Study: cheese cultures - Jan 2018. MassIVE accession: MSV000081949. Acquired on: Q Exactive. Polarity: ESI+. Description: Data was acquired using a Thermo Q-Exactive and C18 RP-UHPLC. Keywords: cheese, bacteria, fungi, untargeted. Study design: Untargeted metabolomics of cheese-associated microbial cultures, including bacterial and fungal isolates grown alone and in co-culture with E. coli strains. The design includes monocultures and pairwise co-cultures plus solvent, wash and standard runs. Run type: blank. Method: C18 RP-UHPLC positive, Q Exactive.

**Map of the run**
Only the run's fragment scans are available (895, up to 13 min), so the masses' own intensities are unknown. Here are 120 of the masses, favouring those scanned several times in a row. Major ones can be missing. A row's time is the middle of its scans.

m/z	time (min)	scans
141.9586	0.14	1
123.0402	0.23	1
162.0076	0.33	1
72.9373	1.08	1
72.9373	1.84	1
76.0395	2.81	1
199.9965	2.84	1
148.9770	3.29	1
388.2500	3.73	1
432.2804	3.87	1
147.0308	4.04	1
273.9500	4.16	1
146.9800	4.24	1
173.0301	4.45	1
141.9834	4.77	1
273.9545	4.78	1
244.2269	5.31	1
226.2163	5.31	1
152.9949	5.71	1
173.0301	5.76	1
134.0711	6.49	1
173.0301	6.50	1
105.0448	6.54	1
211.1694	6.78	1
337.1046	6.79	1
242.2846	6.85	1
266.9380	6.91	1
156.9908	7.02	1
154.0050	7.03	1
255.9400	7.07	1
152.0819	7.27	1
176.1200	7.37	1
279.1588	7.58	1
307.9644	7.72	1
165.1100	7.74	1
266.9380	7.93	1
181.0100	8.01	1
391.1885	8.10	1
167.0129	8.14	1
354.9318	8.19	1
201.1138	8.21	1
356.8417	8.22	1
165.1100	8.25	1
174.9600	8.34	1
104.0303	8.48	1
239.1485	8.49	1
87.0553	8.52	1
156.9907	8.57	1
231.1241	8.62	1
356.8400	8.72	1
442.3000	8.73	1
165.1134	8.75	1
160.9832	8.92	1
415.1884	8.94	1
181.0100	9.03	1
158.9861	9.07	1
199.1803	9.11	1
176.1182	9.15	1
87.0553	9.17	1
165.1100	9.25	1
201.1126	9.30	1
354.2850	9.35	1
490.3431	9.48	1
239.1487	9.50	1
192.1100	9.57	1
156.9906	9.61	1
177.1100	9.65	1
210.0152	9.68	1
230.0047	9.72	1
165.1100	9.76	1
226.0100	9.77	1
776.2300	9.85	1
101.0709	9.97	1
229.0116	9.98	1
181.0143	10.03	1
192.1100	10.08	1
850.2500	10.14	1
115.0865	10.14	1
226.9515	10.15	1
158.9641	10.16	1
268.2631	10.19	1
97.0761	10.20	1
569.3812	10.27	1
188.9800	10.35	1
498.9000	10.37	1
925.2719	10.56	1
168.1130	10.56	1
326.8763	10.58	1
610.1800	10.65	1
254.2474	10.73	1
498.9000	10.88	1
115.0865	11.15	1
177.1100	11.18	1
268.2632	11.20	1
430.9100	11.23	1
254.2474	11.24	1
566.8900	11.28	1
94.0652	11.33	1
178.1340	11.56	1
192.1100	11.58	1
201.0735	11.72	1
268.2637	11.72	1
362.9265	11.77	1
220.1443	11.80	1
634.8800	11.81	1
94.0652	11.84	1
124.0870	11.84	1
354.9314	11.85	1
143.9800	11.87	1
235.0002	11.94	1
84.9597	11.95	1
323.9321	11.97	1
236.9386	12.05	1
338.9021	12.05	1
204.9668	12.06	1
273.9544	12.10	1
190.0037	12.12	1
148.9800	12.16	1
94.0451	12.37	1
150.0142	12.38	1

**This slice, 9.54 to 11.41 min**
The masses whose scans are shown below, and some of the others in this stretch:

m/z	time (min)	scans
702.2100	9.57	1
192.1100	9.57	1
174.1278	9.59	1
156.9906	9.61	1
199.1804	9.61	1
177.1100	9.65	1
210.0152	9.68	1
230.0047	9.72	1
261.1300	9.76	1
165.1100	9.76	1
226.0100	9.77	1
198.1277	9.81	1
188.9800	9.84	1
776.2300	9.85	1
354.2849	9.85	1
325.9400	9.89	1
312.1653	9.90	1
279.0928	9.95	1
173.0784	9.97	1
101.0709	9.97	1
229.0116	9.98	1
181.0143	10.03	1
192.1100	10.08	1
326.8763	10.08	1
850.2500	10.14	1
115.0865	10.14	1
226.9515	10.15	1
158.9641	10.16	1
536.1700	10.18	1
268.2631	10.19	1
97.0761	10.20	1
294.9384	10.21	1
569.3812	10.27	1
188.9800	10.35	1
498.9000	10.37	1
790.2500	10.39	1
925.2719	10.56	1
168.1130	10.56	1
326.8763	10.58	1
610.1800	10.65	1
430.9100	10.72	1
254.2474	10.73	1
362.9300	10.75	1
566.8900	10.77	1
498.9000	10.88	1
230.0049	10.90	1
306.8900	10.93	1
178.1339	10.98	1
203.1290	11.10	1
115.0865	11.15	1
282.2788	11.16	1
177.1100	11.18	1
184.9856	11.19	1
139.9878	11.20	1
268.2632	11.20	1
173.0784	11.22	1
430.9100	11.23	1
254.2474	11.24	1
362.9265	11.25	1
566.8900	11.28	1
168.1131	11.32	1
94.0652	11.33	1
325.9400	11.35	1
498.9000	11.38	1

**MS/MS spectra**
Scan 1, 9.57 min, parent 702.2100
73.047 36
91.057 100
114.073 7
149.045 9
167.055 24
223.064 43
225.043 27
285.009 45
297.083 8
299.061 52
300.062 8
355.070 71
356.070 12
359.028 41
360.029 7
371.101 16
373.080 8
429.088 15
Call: Reads as siloxane background ion. Confidence 0.95.

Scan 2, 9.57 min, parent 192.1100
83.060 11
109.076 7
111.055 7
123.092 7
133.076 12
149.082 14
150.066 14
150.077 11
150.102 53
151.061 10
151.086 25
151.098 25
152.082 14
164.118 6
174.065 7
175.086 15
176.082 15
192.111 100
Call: Unknown.

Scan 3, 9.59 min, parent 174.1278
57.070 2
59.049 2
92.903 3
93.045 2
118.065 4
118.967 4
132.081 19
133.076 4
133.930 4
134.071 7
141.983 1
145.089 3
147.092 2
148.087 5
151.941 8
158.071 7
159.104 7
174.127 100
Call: [M+H]+ of C12H15N; best candidate, uncertain: 2,2,4-Trimethyl-1,2-dihydroquinoline, CC1=CC(C)(C)Nc2ccccc21.

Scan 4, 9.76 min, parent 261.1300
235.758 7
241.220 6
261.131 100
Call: Ion formula C10H22NaO6+; adduct and structure open. This ion alone may not settle the call.

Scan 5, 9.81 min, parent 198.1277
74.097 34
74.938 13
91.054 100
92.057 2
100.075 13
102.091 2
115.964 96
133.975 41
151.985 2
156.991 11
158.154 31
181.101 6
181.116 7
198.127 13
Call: Ion formula C14H16N+; adduct and structure open. Some main peaks are unassigned, so the spectrum may be mixed.

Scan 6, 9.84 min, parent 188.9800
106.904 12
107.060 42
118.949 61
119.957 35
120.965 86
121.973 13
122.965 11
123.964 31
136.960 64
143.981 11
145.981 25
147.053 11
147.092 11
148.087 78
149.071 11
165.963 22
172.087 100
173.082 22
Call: Reads as inorganic or metal-containing ion. A better scan would help confirm this. Confidence 0.77.

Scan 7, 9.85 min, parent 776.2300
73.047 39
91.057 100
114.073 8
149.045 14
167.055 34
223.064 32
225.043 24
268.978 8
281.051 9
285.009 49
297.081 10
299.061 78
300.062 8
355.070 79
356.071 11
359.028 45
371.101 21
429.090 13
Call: Reads as siloxane background ion. Confidence 0.95.

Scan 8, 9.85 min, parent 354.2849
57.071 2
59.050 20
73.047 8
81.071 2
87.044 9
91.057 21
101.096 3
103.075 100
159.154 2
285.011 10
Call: C17H40NO6+; most likely C17H36O6 as [M+NH4]+. No structure assigned. Confidence 0.74.
Fragment ions: m/z 59.050 C3H7O+ | m/z 87.044 C4H7O2+ | m/z 103.075 C5H11O2+
Chance of each structure for C17H36O6 [M+NH4]+: CCCCOCCOCCOCOCCOCCOCCCC (0.21) | CCCCCCOCCOCCOCCOCCOCCOC (0.07) | none of these (0.72)

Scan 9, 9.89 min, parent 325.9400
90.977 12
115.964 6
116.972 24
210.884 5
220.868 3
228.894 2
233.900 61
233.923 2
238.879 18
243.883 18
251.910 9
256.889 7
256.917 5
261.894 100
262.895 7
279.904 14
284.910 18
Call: Reads as inorganic or metal-containing ion. Confidence 0.80.

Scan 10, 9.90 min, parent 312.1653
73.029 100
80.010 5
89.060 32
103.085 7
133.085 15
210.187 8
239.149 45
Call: C12H26NO8+; most likely C12H22O8 as [M+NH4]+. No structure assigned. Confidence 0.73. Class: Carboxylic acids and derivatives.
Fragment ions: m/z 73.029 C3H5O2+ | m/z 89.060 C4H9O2+ | m/z 133.085 C6H13O3+ | m/z 239.149 C10H23O6+ (loss of C2H3NO2)
Chance of each structure for C12H22O8 [M+NH4]+: O=COCCOCCOCCOCCOCCOC=O (in silico) (0.18) | none of these (0.82)

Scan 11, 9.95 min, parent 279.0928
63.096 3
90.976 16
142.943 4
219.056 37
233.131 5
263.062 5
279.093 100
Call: Ion formula C18H16OP+; adduct and structure open. A better scan would help confirm this.

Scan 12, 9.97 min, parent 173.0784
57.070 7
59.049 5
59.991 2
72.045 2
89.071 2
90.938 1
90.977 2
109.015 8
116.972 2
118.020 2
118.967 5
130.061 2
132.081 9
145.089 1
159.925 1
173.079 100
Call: Ion formula probably C6H14NaO4+. This spectrum alone may not be enough to confirm it.

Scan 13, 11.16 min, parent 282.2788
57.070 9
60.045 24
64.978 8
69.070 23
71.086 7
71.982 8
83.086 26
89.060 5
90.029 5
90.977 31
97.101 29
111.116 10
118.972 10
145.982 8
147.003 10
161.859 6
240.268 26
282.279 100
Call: Ion formula C18H36NO+; adduct and structure open. Confidence 1.00.
Fragment ions: m/z 57.070 C4H9+ | m/z 60.045 C2H6NO+ | m/z 69.070 C5H9+ | m/z 71.086 C5H11+ | m/z 83.086 C6H11+ | m/z 97.101 C7H13+ | m/z 111.116 C8H15+ | m/z 240.268 C16H34N+ (loss of C2H2O) | m/z 282.279 C18H36NO+ precursor
Chance of each structure: CCCCCCC=CCCCCCCCCNC(C)=O as [M+H]+ (in silico) (0.13) | N-[(2S,3R)-3-hydroxyhexadecan-2-yl]acetamide, CCCCCCCCCCCCCC(O)C(C)NC(C)=O as [M+H-H2O]+ (0.08) | none of these (0.79)

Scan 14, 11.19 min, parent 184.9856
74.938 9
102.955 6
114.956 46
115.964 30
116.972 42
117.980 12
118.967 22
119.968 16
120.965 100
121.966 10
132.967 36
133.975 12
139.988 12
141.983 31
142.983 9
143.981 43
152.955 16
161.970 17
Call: Reads as inorganic or metal-containing ion. Confidence 0.80.

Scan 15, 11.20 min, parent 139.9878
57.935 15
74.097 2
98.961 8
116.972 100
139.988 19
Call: Likely nickel adduct ion: NiC4H6N2+. Confidence 0.60.

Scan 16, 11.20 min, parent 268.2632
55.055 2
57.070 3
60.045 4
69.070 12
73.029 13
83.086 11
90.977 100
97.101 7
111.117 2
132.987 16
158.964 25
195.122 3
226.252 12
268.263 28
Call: Neutral losses: C2H2O to 226.252.

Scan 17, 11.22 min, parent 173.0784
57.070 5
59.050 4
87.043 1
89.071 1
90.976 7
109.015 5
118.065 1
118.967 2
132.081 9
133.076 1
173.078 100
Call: Ion formula probably C6H14NaO4+.

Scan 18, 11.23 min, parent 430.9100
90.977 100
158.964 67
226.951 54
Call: Reads as salt cluster ion. Confidence 0.80.

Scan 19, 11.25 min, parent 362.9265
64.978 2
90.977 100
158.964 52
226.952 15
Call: Reads as salt cluster ion. Confidence 0.94.

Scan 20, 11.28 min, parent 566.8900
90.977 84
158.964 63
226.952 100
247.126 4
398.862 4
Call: Reads as salt cluster ion. Confidence 0.80.

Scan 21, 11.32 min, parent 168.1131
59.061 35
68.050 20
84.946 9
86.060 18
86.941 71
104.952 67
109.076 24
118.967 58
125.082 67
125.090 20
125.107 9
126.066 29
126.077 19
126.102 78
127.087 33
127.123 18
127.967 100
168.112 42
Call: Ion formula C8H14N3O+; adduct and structure open. This ion alone may not settle the call.

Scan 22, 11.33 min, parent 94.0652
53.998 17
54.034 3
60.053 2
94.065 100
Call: Ion formula probably C6H8N+.

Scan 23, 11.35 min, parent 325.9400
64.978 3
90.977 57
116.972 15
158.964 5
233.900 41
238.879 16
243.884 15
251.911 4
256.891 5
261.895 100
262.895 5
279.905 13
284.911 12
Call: Reads as inorganic or metal-containing ion. Confidence 0.80.

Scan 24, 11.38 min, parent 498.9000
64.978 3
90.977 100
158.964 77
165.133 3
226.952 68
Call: Reads as salt cluster ion. Confidence 0.96.

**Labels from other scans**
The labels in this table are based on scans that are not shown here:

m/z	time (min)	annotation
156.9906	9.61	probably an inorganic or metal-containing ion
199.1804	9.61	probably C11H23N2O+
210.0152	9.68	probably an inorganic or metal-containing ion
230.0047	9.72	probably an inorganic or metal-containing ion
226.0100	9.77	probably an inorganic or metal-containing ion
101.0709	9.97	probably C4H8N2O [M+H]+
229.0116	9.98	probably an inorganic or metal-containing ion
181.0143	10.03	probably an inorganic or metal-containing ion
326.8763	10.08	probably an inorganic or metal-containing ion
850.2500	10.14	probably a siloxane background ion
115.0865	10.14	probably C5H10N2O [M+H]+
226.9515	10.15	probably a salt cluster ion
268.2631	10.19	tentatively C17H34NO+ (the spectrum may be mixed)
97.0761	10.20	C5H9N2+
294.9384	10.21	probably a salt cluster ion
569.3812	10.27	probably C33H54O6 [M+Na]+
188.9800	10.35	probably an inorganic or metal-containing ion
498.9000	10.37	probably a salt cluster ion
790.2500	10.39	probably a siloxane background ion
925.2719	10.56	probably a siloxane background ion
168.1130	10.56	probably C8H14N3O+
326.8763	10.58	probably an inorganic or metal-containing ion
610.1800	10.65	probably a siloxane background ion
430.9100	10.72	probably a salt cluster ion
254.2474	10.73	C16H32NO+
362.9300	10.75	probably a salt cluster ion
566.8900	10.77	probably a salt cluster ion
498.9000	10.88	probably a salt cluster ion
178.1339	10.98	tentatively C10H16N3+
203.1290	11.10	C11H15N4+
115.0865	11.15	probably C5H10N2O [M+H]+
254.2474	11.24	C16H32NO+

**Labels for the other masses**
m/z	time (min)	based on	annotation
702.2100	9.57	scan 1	probably a siloxane background ion
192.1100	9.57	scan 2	no label
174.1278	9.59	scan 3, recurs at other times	tentatively 2,2,4-Trimethyl-1,2-dihydroquinoline, C12H15N [M+H]+, usually a lab contaminant (perhaps background, or a peak's tail)
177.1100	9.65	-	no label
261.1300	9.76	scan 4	probably C10H22NaO6+
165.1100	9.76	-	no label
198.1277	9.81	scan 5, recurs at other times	probably C14H16N+ (the spectrum may be mixed) (perhaps background, or a peak's tail)
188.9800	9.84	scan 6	probably an inorganic or metal-containing ion
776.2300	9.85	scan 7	probably a siloxane background ion
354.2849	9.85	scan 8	probably C17H36O6 [M+NH4]+
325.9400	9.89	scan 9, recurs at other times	probably an inorganic or metal-containing ion (perhaps background, or a peak's tail)
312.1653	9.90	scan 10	probably C12H22O8 [M+NH4]+
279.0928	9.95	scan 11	probably C18H16OP+
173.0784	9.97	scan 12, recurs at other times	tentatively C6H14NaO4+ (perhaps background, or a peak's tail)
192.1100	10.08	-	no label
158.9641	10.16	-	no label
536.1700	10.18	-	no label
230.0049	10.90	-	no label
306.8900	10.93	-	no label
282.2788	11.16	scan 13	C18H36NO+
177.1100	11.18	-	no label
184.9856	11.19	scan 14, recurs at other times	probably an inorganic or metal-containing ion (perhaps background, or a peak's tail)
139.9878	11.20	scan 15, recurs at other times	probably a nickel adduct ion (perhaps background, or a peak's tail)
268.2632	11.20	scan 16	no label
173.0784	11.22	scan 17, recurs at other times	tentatively C6H14NaO4+ (perhaps background, or a peak's tail)
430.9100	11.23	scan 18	probably a salt cluster ion
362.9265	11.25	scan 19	probably a salt cluster ion
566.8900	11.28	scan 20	probably a salt cluster ion
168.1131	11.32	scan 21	probably C8H14N3O+
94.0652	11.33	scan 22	tentatively C6H8N+
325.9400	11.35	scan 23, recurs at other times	probably an inorganic or metal-containing ion (perhaps background, or a peak's tail)
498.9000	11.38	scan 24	probably a salt cluster ion